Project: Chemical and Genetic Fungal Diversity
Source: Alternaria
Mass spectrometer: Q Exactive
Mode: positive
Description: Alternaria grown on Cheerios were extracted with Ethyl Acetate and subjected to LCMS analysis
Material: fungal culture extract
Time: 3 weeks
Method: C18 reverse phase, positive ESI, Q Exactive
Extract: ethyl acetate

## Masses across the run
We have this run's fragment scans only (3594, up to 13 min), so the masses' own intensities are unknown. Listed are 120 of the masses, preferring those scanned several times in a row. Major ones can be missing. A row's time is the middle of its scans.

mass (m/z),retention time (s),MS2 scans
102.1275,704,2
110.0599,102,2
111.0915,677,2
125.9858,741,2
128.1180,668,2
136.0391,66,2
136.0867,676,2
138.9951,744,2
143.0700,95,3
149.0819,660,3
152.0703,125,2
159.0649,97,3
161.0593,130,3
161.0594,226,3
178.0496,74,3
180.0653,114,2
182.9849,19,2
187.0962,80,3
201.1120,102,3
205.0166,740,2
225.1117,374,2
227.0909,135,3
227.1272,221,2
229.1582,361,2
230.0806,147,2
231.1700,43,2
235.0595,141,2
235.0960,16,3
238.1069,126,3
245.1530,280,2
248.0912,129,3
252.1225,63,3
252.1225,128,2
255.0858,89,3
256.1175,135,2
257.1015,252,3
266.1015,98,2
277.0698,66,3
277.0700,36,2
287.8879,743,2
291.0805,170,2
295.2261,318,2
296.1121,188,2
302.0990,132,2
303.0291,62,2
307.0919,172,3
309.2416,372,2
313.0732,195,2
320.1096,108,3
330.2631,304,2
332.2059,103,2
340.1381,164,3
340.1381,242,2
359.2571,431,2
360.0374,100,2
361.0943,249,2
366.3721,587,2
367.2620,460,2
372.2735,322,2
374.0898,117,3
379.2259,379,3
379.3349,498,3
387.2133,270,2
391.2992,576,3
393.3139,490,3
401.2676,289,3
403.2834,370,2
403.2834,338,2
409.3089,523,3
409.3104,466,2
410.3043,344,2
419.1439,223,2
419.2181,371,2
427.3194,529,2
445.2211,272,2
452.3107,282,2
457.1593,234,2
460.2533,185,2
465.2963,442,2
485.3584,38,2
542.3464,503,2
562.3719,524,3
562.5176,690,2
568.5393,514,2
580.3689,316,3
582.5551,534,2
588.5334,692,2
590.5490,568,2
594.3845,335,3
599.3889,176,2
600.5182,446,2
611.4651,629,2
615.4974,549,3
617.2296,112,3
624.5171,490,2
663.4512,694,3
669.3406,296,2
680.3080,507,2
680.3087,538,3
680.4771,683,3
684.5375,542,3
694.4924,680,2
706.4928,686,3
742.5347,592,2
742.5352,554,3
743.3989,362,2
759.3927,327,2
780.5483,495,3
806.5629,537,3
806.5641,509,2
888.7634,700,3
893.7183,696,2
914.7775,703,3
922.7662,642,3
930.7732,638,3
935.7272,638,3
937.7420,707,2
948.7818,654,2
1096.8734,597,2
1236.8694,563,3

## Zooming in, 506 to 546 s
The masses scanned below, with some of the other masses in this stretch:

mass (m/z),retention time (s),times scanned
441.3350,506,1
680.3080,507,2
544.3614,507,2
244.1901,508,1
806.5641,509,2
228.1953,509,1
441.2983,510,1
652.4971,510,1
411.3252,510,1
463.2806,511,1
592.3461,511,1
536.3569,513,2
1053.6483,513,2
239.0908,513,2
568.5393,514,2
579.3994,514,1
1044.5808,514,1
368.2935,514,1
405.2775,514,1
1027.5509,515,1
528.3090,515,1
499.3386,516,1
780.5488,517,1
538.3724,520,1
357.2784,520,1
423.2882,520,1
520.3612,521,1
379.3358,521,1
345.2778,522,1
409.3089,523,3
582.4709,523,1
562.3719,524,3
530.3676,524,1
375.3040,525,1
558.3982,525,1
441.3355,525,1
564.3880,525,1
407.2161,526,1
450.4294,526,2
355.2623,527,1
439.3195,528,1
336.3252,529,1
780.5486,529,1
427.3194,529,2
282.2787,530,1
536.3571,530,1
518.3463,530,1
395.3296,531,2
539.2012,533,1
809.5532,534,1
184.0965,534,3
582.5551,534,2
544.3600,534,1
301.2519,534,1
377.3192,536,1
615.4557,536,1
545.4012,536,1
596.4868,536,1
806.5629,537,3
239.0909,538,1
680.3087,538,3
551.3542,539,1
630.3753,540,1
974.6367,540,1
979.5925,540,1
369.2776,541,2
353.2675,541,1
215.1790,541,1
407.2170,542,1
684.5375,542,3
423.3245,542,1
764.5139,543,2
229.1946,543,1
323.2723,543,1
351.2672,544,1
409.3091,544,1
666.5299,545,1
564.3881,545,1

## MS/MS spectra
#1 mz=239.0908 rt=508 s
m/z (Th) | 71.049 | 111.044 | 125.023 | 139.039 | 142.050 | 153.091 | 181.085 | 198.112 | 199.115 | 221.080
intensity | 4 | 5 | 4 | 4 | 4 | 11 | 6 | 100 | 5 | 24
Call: C12H15O5+; most likely C12H14O5 as [M+H]+. No structure assigned. Some main peaks are unassigned, so the spectrum may be mixed.

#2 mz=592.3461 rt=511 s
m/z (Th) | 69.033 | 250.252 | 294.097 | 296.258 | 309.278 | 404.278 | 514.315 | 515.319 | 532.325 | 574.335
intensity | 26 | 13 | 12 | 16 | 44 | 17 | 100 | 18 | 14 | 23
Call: Best ion formula, uncertain: C32H50NO9+. (p = 0.79).
Peak assignments:
  574.335 = C32H48NO8+
  532.325 = C30H46NO7+
  514.315 = C30H44NO6+
  404.278 = C24H38NO4+
  309.278 = C20H37O2+
  296.258 = C18H34NO2+
  294.097 = C14H16NO6+
  250.252 = C17H32N+
  69.033 = C4H5O+

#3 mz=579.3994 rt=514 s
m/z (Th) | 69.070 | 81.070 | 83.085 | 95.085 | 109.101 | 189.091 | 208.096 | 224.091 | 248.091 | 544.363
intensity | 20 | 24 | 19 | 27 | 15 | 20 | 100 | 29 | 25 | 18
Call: C32H55N2O7+; most likely C32H51NO7 as [M+NH4]+. No structure assigned. (p = 0.94).
Peak assignments:
  544.363 = C32H50NO6+
  248.091 = C13H14NO4+
  224.091 = C11H14NO4+
  208.096 = C11H14NO3+
  189.091 = C12H13O2+
  109.101 = C8H13+
  95.085 = C7H11+
  83.085 = C6H11+
  81.070 = C6H9+
  69.070 = C5H9+

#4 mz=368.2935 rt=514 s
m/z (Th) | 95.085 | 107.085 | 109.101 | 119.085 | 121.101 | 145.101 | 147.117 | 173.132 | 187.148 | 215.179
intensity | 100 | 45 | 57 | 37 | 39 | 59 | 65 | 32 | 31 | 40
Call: Best ion formula, uncertain: C25H38NO+. (p = 0.79).
Peak assignments:
  215.179 = C16H23+
  187.148 = C14H19+
  173.132 = C13H17+
  147.117 = C11H15+
  145.101 = C11H13+
  121.101 = C9H13+
  119.085 = C9H11+
  109.101 = C8H13+
  107.085 = C8H11+
  95.085 = C7H11+

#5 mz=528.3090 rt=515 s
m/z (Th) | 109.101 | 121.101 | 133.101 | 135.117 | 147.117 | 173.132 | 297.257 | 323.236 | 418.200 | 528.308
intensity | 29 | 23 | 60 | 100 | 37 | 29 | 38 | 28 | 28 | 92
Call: C34H42NO4+; most likely C34H41NO4 as [M+H]+. No structure assigned. (p = 0.84).
Peak assignments:
  528.308 = C34H42NO4+ precursor
  418.200 = C26H28NO4+
  323.236 = C23H31O+
  297.257 = C22H33+
  173.132 = C13H17+
  147.117 = C11H15+
  135.117 = C10H15+
  133.101 = C10H13+
  121.101 = C9H13+
  109.101 = C8H13+
Chance of each structure for C34H41NO4 [M+H]+:
  Phomapyrrolidone B, CC1=CC2(C)C(=C(C)C3C4CC(C)CC(C)C4C4Oc5ccc(cc5)CC5C(O)=NC(=O)C5C(=O)C2C43)C1C (0.09)
  CC1=CC2(C)C(=C(C)C3C4CC(C)CC(C)C4C4Oc5ccc(cc5)CC5(O)C=C(C(=O)C2C43)C(O)=N5)C1C (0.08)
  C=CC(C)=CC1(C)C=C(C)C2C3CC(C)CC(C)C3C3Oc4ccc(cc4)CC4C(=O)NC(=O)C4C(=O)C1C32 (0.04)
  something else (0.79)

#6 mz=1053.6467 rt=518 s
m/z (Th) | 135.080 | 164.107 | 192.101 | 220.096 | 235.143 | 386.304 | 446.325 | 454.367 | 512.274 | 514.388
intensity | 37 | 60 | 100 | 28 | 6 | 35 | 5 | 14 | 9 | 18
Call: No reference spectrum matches. No formula scored well. Fragments with one fitting formula: 164.107 C10H14NO+, 135.080 C9H11O+.

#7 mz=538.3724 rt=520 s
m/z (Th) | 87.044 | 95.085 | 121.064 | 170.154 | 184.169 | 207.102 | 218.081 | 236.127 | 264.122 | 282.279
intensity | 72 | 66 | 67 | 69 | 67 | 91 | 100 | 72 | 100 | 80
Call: The ion is C30H52NO7+. (p = 0.98).
Peak assignments:
  282.279 = C18H36NO+
  264.122 = C14H18NO4+
  236.127 = C13H18NO3+
  218.081 = C12H12NO3+
  207.102 = C12H15O3+
  184.169 = C11H22NO+
  170.154 = C10H20NO+
  121.064 = C8H9O+
  95.085 = C7H11+
  87.044 = C4H7O2+

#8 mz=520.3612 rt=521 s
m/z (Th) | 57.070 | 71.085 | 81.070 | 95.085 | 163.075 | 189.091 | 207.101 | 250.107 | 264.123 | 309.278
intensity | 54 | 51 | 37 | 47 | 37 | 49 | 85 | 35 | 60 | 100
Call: The ion is C30H50NO6+. (p = 0.98).
Peak assignments:
  309.278 = C20H37O2+
  264.123 = C14H18NO4+
  250.107 = C13H16NO4+
  207.101 = C12H15O3+
  189.091 = C12H13O2+
  163.075 = C10H11O2+
  95.085 = C7H11+
  81.070 = C6H9+
  71.085 = C5H11+
  57.070 = C4H9+

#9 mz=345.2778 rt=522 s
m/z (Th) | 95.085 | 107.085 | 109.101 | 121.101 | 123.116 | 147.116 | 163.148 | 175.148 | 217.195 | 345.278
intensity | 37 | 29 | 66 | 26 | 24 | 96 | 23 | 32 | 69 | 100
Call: The ion is C23H37O2+. (p = 0.99).
Peak assignments:
  345.278 = C23H37O2+ precursor
  217.195 = C16H25+
  175.148 = C13H19+
  163.148 = C12H19+
  147.116 = C11H15+
  123.116 = C9H15+
  121.101 = C9H13+
  109.101 = C8H13+
  107.085 = C8H11+
  95.085 = C7H11+

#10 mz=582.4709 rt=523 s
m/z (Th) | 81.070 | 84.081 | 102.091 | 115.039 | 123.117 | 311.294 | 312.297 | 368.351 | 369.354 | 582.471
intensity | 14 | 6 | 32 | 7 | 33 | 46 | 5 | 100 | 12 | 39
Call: The ion is C34H64NO6+. (p = 0.93).
Peak assignments:
  582.471 = C34H64NO6+ precursor
  368.351 = C23H46NO2+
  311.294 = C20H39O2+
  123.117 = C9H15+
  115.039 = C5H7O3+
  102.091 = C5H12NO+
  84.081 = C5H10N+
  81.070 = C6H9+

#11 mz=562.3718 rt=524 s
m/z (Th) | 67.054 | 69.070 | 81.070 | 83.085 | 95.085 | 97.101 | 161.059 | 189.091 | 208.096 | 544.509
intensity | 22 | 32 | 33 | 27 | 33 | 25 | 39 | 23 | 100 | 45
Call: The ion is C32H52NO7+. (p = 0.98).
Peak assignments:
  208.096 = C11H14NO3+
  189.091 = C12H13O2+
  161.059 = C10H9O2+
  97.101 = C7H13+
  95.085 = C7H11+
  83.085 = C6H11+
  81.070 = C6H9+
  69.070 = C5H9+
  67.054 = C5H7+

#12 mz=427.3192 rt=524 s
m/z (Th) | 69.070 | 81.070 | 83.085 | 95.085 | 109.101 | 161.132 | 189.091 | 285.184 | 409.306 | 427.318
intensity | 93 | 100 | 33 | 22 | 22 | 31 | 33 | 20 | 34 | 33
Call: The ion is C28H43O3+. (p = 1.00). Class: Steroids and steroid derivatives.
Peak assignments:
  427.318 = C28H43O3+ precursor
  285.184 = C19H25O2+
  189.091 = C12H13O2+
  161.132 = C12H17+
  109.101 = C8H13+
  95.085 = C7H11+
  83.085 = C6H11+
  81.070 = C6H9+
  69.070 = C5H9+
Chance of each structure for C28H42O3 [M+H]+:
  5,8-Epidioxyergosta-6,9(11),22-trien-3-ol, CC(C)C(C)C=CC(C)C1CCC2C34C=CC5(CC(O)CCC5(C)C3=CCC12C)OO4 (0.16)
  something else (0.84)

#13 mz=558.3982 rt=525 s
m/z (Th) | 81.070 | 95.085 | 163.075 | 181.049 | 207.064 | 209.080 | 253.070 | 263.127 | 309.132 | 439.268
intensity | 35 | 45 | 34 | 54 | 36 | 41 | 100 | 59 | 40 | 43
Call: C30H56NO8+; most likely C30H52O8 as [M+NH4]+. No structure assigned. (p = 0.93).
Peak assignments:
  263.127 = C15H19O4+
  253.070 = C12H13O6+
  209.080 = C11H13O4+
  207.064 = C11H11O4+
  181.049 = C9H9O4+
  163.075 = C10H11O2+
  95.085 = C7H11+
  81.070 = C6H9+

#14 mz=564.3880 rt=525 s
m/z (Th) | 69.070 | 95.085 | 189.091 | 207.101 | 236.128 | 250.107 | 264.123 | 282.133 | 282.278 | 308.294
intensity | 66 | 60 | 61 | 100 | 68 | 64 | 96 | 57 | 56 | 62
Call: The ion is C32H54NO7+. (p = 0.93).
Peak assignments:
  308.294 = C20H38NO+
  282.278 = C18H36NO+
  282.133 = C14H20NO5+
  264.123 = C14H18NO4+
  250.107 = C13H16NO4+
  236.128 = C13H18NO3+
  207.101 = C12H15O3+
  189.091 = C12H13O2+
  95.085 = C7H11+
  69.070 = C5H9+

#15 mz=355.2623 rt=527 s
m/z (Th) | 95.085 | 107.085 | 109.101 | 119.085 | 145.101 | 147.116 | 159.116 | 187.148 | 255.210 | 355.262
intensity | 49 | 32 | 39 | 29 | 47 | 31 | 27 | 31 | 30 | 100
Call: The ion is C24H35O2+. (p = 1.00). Class: Steroids and steroid derivatives.
Peak assignments:
  355.262 = C24H35O2+ precursor
  255.210 = C19H27+
  187.148 = C14H19+
  159.116 = C12H15+
  147.116 = C11H15+
  145.101 = C11H13+
  119.085 = C9H11+
  109.101 = C8H13+
  107.085 = C8H11+
  95.085 = C7H11+

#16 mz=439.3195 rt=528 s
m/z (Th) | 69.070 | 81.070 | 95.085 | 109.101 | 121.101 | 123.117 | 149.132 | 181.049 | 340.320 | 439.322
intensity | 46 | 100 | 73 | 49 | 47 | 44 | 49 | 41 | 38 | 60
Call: The ion is C29H43O3+. (p = 1.00). Class: Prenol lipids.
Peak assignments:
  439.322 = C29H43O3+ precursor
  149.132 = C11H17+
  123.117 = C9H15+
  121.101 = C9H13+
  109.101 = C8H13+
  95.085 = C7H11+
  81.070 = C6H9+
  69.070 = C5H9+

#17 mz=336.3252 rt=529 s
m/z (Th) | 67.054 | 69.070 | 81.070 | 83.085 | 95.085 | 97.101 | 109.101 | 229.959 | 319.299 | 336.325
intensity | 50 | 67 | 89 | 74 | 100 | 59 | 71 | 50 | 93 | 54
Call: C22H42NO+; most likely C22H41NO as [M+H]+. No structure assigned. (p = 0.92).
Peak assignments:
  336.325 = C22H42NO+ precursor
  319.299 = C22H39O+
  109.101 = C8H13+
  97.101 = C7H13+
  95.085 = C7H11+
  83.085 = C6H11+
  81.070 = C6H9+
  69.070 = C5H9+
  67.054 = C5H7+

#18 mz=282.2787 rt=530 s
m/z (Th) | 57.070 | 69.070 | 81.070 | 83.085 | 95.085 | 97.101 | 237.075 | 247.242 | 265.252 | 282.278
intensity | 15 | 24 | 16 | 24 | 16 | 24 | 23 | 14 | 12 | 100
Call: The ion is C18H36NO+. (p = 1.00). Class: Fatty Acyls.
Peak assignments:
  282.278 = C18H36NO+ precursor
  265.252 = C18H33O+
  247.242 = C18H31+
  97.101 = C7H13+
  95.085 = C7H11+
  83.085 = C6H11+
  81.070 = C6H9+
  69.070 = C5H9+
  57.070 = C4H9+

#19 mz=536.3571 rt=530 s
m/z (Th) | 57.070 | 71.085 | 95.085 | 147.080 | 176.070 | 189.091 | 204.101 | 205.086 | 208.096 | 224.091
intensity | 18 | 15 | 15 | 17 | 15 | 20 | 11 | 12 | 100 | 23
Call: C30H50NO7+; most likely C30H49NO7 as [M+H]+. No structure assigned. (p = 0.87).
Peak assignments:
  224.091 = C11H14NO4+
  208.096 = C11H14NO3+
  205.086 = C12H13O3+
  204.101 = C12H14NO2+
  189.091 = C12H13O2+
  176.070 = C10H10NO2+
  147.080 = C10H11O+
  95.085 = C7H11+
  71.085 = C5H11+
  57.070 = C4H9+

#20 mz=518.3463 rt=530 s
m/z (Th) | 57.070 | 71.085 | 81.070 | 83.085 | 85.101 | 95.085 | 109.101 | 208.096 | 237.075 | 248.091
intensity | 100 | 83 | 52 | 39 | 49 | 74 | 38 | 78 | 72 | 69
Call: Appears at about the same time as scan 19, and the two masses fit one molecule, C30H49NO7, as [M+H]+ there and [M+H-H2O]+ here. So this ion is probably C30H48NO6+.
Peak assignments:
  248.091 = C13H14NO4+
  237.075 = C12H13O5+
  208.096 = C11H14NO3+
  109.101 = C8H13+
  95.085 = C7H11+
  85.101 = C6H13+
  83.085 = C6H11+
  81.070 = C6H9+
  71.085 = C5H11+
  57.070 = C4H9+

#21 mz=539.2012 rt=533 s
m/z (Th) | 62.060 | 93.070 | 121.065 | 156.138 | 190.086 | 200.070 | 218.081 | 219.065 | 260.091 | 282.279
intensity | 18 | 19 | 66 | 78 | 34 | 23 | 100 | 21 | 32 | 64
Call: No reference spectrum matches. Candidate ion formulas, none certain: C28H31N2O9+, score 0.31. Fragments with one fitting formula: 156.138 C9H18NO+, 121.065 C8H9O+, 93.070 C7H9+, 62.060 C2H8NO+.

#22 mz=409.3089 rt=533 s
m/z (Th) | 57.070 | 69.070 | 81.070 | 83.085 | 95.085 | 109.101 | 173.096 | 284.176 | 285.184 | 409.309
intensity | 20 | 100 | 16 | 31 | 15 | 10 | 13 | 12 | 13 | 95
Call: The ion is C28H41O2+. (p = 0.95).
Peak assignments:
  409.309 = C28H41O2+ precursor
  285.184 = C19H25O2+
  284.176 = C19H24O2+•
  173.096 = C12H13O+
  109.101 = C8H13+
  95.085 = C7H11+
  83.085 = C6H11+
  81.070 = C6H9+
  69.070 = C5H9+
  57.070 = C4H9+

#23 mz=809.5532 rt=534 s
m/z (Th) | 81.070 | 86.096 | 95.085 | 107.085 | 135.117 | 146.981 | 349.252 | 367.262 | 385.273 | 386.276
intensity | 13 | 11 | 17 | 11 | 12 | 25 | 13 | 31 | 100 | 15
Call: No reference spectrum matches. No formula scored well. Fragments with one fitting formula: 135.117 C10H15+, 107.085 C8H11+, 95.085 C7H11+, 86.096 C5H12N+, 81.070 C6H9+.

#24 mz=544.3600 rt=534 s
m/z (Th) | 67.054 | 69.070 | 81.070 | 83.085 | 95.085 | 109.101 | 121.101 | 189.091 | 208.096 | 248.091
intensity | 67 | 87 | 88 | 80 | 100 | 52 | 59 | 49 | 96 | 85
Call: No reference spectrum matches. No formula scored well. Fragments with one fitting formula: 121.101 C9H13+, 109.101 C8H13+, 95.085 C7H11+, 83.085 C6H11+, 81.070 C6H9+, 69.070 C5H9+, 67.054 C5H7+.

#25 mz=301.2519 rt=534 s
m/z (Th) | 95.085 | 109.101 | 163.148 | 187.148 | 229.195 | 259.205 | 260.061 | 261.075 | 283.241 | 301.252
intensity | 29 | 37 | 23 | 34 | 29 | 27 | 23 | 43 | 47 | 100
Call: The ion is C21H33O+. (p = 0.99).
Peak assignments:
  301.252 = C21H33O+ precursor
  283.241 = C21H31+
  259.205 = C18H27O+
  229.195 = C17H25+
  187.148 = C14H19+
  163.148 = C12H19+
  109.101 = C8H13+
  95.085 = C7H11+

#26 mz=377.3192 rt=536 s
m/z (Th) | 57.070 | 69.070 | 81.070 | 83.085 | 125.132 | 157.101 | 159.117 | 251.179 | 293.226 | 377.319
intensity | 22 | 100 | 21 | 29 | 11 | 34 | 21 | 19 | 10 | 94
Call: The ion is C28H41+. (p = 1.00).
Peak assignments:
  377.319 = C28H41+ precursor
  293.226 = C22H29+
  251.179 = C19H23+
  159.117 = C12H15+
  157.101 = C12H13+
  125.132 = C9H17+
  83.085 = C6H11+
  81.070 = C6H9+
  69.070 = C5H9+
  57.070 = C4H9+

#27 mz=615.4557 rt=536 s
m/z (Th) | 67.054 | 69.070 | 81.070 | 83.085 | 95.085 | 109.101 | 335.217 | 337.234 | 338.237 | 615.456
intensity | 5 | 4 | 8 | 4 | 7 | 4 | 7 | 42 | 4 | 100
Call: Best ion formula, uncertain: C36H64NaO6+. This scan alone may not settle the call. (p = 0.70).
Peak assignments:
  615.456 = C36H64NaO6+ precursor
  337.234 = C18H34NaO4+
  109.101 = C8H13+
  95.085 = C7H11+
  83.085 = C6H11+
  81.070 = C6H9+
  69.070 = C5H9+
  67.054 = C5H7+

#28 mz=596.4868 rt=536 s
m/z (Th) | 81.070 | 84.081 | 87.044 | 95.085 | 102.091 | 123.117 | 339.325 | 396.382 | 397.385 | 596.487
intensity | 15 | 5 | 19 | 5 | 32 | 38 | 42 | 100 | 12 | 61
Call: C35H66NO6+; most likely C35H65NO6 as [M+H]+. No structure assigned. (p = 0.79). Class: Fatty Acyls.
Peak assignments:
  596.487 = C35H66NO6+ precursor
  396.382 = C25H50NO2+
  339.325 = C22H43O2+
  123.117 = C9H15+
  102.091 = C5H12NO+
  95.085 = C7H11+
  87.044 = C4H7O2+
  84.081 = C5H10N+
  81.070 = C6H9+
Chance of each structure for C35H65NO6 [M+H]+:
  CCCCCCCCCCCCCCCCCCCC(=O)OCCN1C(C)(C)CC(OC(=O)CCC(=O)O)CC1(C)C (in silico) (0.15)
  something else (0.85)

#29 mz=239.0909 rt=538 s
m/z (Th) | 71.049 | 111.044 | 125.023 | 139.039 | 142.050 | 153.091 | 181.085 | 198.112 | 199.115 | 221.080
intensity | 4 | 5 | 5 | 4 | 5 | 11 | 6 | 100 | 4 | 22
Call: C12H15O5+; most likely C12H14O5 as [M+H]+. No structure assigned. Some main peaks are unassigned, so the spectrum may be mixed.

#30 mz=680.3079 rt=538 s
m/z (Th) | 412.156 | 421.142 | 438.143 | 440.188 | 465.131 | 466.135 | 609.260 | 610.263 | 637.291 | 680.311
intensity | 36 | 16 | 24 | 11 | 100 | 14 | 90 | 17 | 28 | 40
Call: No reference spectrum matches. No formula scored well.

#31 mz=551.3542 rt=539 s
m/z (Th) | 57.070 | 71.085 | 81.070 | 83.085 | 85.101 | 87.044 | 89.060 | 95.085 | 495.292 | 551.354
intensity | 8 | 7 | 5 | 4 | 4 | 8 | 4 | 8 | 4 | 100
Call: C29H52NaO8+; most likely C29H52O8 as [M+Na]+. No structure assigned. This scan alone may not settle the call. (p = 0.91).
Peak assignments:
  551.354 = C29H52NaO8+ precursor
  495.292 = C25H44NaO8+
  95.085 = C7H11+
  87.044 = C4H7O2+
  85.101 = C6H13+
  83.085 = C6H11+
  81.070 = C6H9+
  71.085 = C5H11+
  57.070 = C4H9+
Chance of each structure for C29H52O8 [M+Na]+:
  CCCCCCC(C)(C)c1ccc(OCCOCCOCCOCCOCCOCCOCCO)cc1 (0.14)
  something else (0.86)

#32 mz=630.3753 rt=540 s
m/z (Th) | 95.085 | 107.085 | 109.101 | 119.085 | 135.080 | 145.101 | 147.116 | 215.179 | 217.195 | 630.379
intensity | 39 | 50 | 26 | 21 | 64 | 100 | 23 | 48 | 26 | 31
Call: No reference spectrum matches. Candidate ion formulas, none certain: C32H57NO9P+, score 0.63. Assuming C32H57NO9P+: assigned ions: 217.195 C16H25+, 215.179 C16H23+, 147.116 C11H15+, 145.101 C11H13+, 135.080 C9H11O+, 119.085 C9H11+, 109.101 C8H13+, 107.085 C8H11+, 95.085 C7H11+.

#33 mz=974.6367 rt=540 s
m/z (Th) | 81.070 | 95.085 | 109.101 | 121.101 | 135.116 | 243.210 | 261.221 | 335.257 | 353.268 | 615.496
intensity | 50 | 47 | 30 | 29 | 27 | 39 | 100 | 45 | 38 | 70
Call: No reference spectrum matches. No formula scored well. Fragments with one fitting formula: 135.116 C10H15+, 121.101 C9H13+, 109.101 C8H13+, 95.085 C7H11+, 81.070 C6H9+.

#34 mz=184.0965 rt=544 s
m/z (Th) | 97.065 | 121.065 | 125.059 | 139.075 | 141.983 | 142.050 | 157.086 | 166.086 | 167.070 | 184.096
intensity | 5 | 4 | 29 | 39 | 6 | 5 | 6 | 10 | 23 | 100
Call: The ion is C9H14NO3+. (p = 0.99).
Peak assignments:
  184.096 = C9H14NO3+ precursor
  167.070 = C9H11O3+
  166.086 = C9H12NO2+
  157.086 = C8H13O3+
  142.050 = C6H8NO3+
  139.075 = C8H11O2+
  125.059 = C7H9O2+
  121.065 = C8H9O+
  97.065 = C6H9O+

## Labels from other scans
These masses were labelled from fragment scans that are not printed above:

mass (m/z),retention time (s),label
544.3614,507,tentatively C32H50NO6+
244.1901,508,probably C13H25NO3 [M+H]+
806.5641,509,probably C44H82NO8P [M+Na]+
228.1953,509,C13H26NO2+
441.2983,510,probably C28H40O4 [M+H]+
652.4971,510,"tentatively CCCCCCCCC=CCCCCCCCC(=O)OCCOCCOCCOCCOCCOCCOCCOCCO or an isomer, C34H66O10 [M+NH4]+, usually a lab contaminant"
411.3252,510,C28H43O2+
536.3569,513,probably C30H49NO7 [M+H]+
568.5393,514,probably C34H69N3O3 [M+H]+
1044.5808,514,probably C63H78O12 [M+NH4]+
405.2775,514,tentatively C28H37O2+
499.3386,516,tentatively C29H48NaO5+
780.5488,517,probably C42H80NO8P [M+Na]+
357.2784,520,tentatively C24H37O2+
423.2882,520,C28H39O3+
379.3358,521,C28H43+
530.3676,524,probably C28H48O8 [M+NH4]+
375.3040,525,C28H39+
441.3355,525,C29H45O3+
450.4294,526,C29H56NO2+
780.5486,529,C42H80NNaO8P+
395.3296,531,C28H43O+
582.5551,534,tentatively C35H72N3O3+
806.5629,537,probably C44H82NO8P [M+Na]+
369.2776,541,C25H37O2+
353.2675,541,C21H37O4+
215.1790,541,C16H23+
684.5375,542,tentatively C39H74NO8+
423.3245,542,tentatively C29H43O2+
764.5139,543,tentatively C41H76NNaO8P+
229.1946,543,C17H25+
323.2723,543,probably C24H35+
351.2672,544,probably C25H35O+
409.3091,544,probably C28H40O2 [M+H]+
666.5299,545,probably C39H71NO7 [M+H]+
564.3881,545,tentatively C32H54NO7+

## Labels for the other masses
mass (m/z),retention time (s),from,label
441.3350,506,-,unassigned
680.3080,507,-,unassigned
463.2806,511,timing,probably [M+Na]+ of the molecule that gives 441.2983 (C28H40O4)
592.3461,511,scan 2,tentatively C32H50NO9+
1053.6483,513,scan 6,unassigned
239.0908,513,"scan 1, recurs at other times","probably C12H14O5 [M+H]+ (the spectrum may be mixed) (perhaps background, or a peak's tail)"
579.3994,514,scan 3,probably C32H51NO7 [M+NH4]+
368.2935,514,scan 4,tentatively C25H38NO+
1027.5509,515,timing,probably [M+H]+ of the molecule that gives 1044.5808 (C63H78O12)
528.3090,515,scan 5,probably C34H41NO4 [M+H]+
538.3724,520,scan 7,C30H52NO7+
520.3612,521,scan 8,C30H50NO6+
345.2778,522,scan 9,C23H37O2+
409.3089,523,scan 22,C28H41O2+
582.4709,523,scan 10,C34H64NO6+
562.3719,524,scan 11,C32H52NO7+
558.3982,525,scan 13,probably C30H52O8 [M+NH4]+
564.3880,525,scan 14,C32H54NO7+
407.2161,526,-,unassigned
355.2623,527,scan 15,C24H35O2+
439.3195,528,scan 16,C29H43O3+
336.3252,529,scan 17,probably C22H41NO [M+H]+
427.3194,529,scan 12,C28H43O3+
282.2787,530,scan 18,C18H36NO+
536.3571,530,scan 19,probably C30H49NO7 [M+H]+
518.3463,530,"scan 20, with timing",probably [M+H-H2O]+ of the molecule that gives 536.3571 (C30H49NO7)
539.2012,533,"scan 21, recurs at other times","unassigned (perhaps background, or a peak's tail)"
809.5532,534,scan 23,unassigned
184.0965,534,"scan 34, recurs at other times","C9H14NO3+ (perhaps background, or a peak's tail)"
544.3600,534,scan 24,unassigned
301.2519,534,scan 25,C21H33O+
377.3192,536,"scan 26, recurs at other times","C28H41+ (perhaps background, or a peak's tail)"
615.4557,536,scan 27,tentatively C36H64NaO6+
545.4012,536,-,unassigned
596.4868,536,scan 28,probably C35H65NO6 [M+H]+
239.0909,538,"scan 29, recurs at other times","probably C12H14O5 [M+H]+ (the spectrum may be mixed) (perhaps background, or a peak's tail)"
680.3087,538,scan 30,unassigned
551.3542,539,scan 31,probably C29H52O8 [M+Na]+
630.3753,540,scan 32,unassigned
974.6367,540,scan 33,unassigned
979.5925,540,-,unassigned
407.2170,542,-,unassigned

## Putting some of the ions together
- At 510 s, 2 masses probably come from one molecule, C28H40O4: 441.2983 [M+H]+ and 463.2806 [M+Na]+.
- At 514 s, 2 masses probably come from one molecule, C63H78O12: 1044.5808 [M+NH4]+ and 1027.5509 [M+H]+.
- At 530 s, 2 masses probably come from one molecule, C30H49NO7: 536.3571 [M+H]+ and 518.3463 [M+H-H2O]+.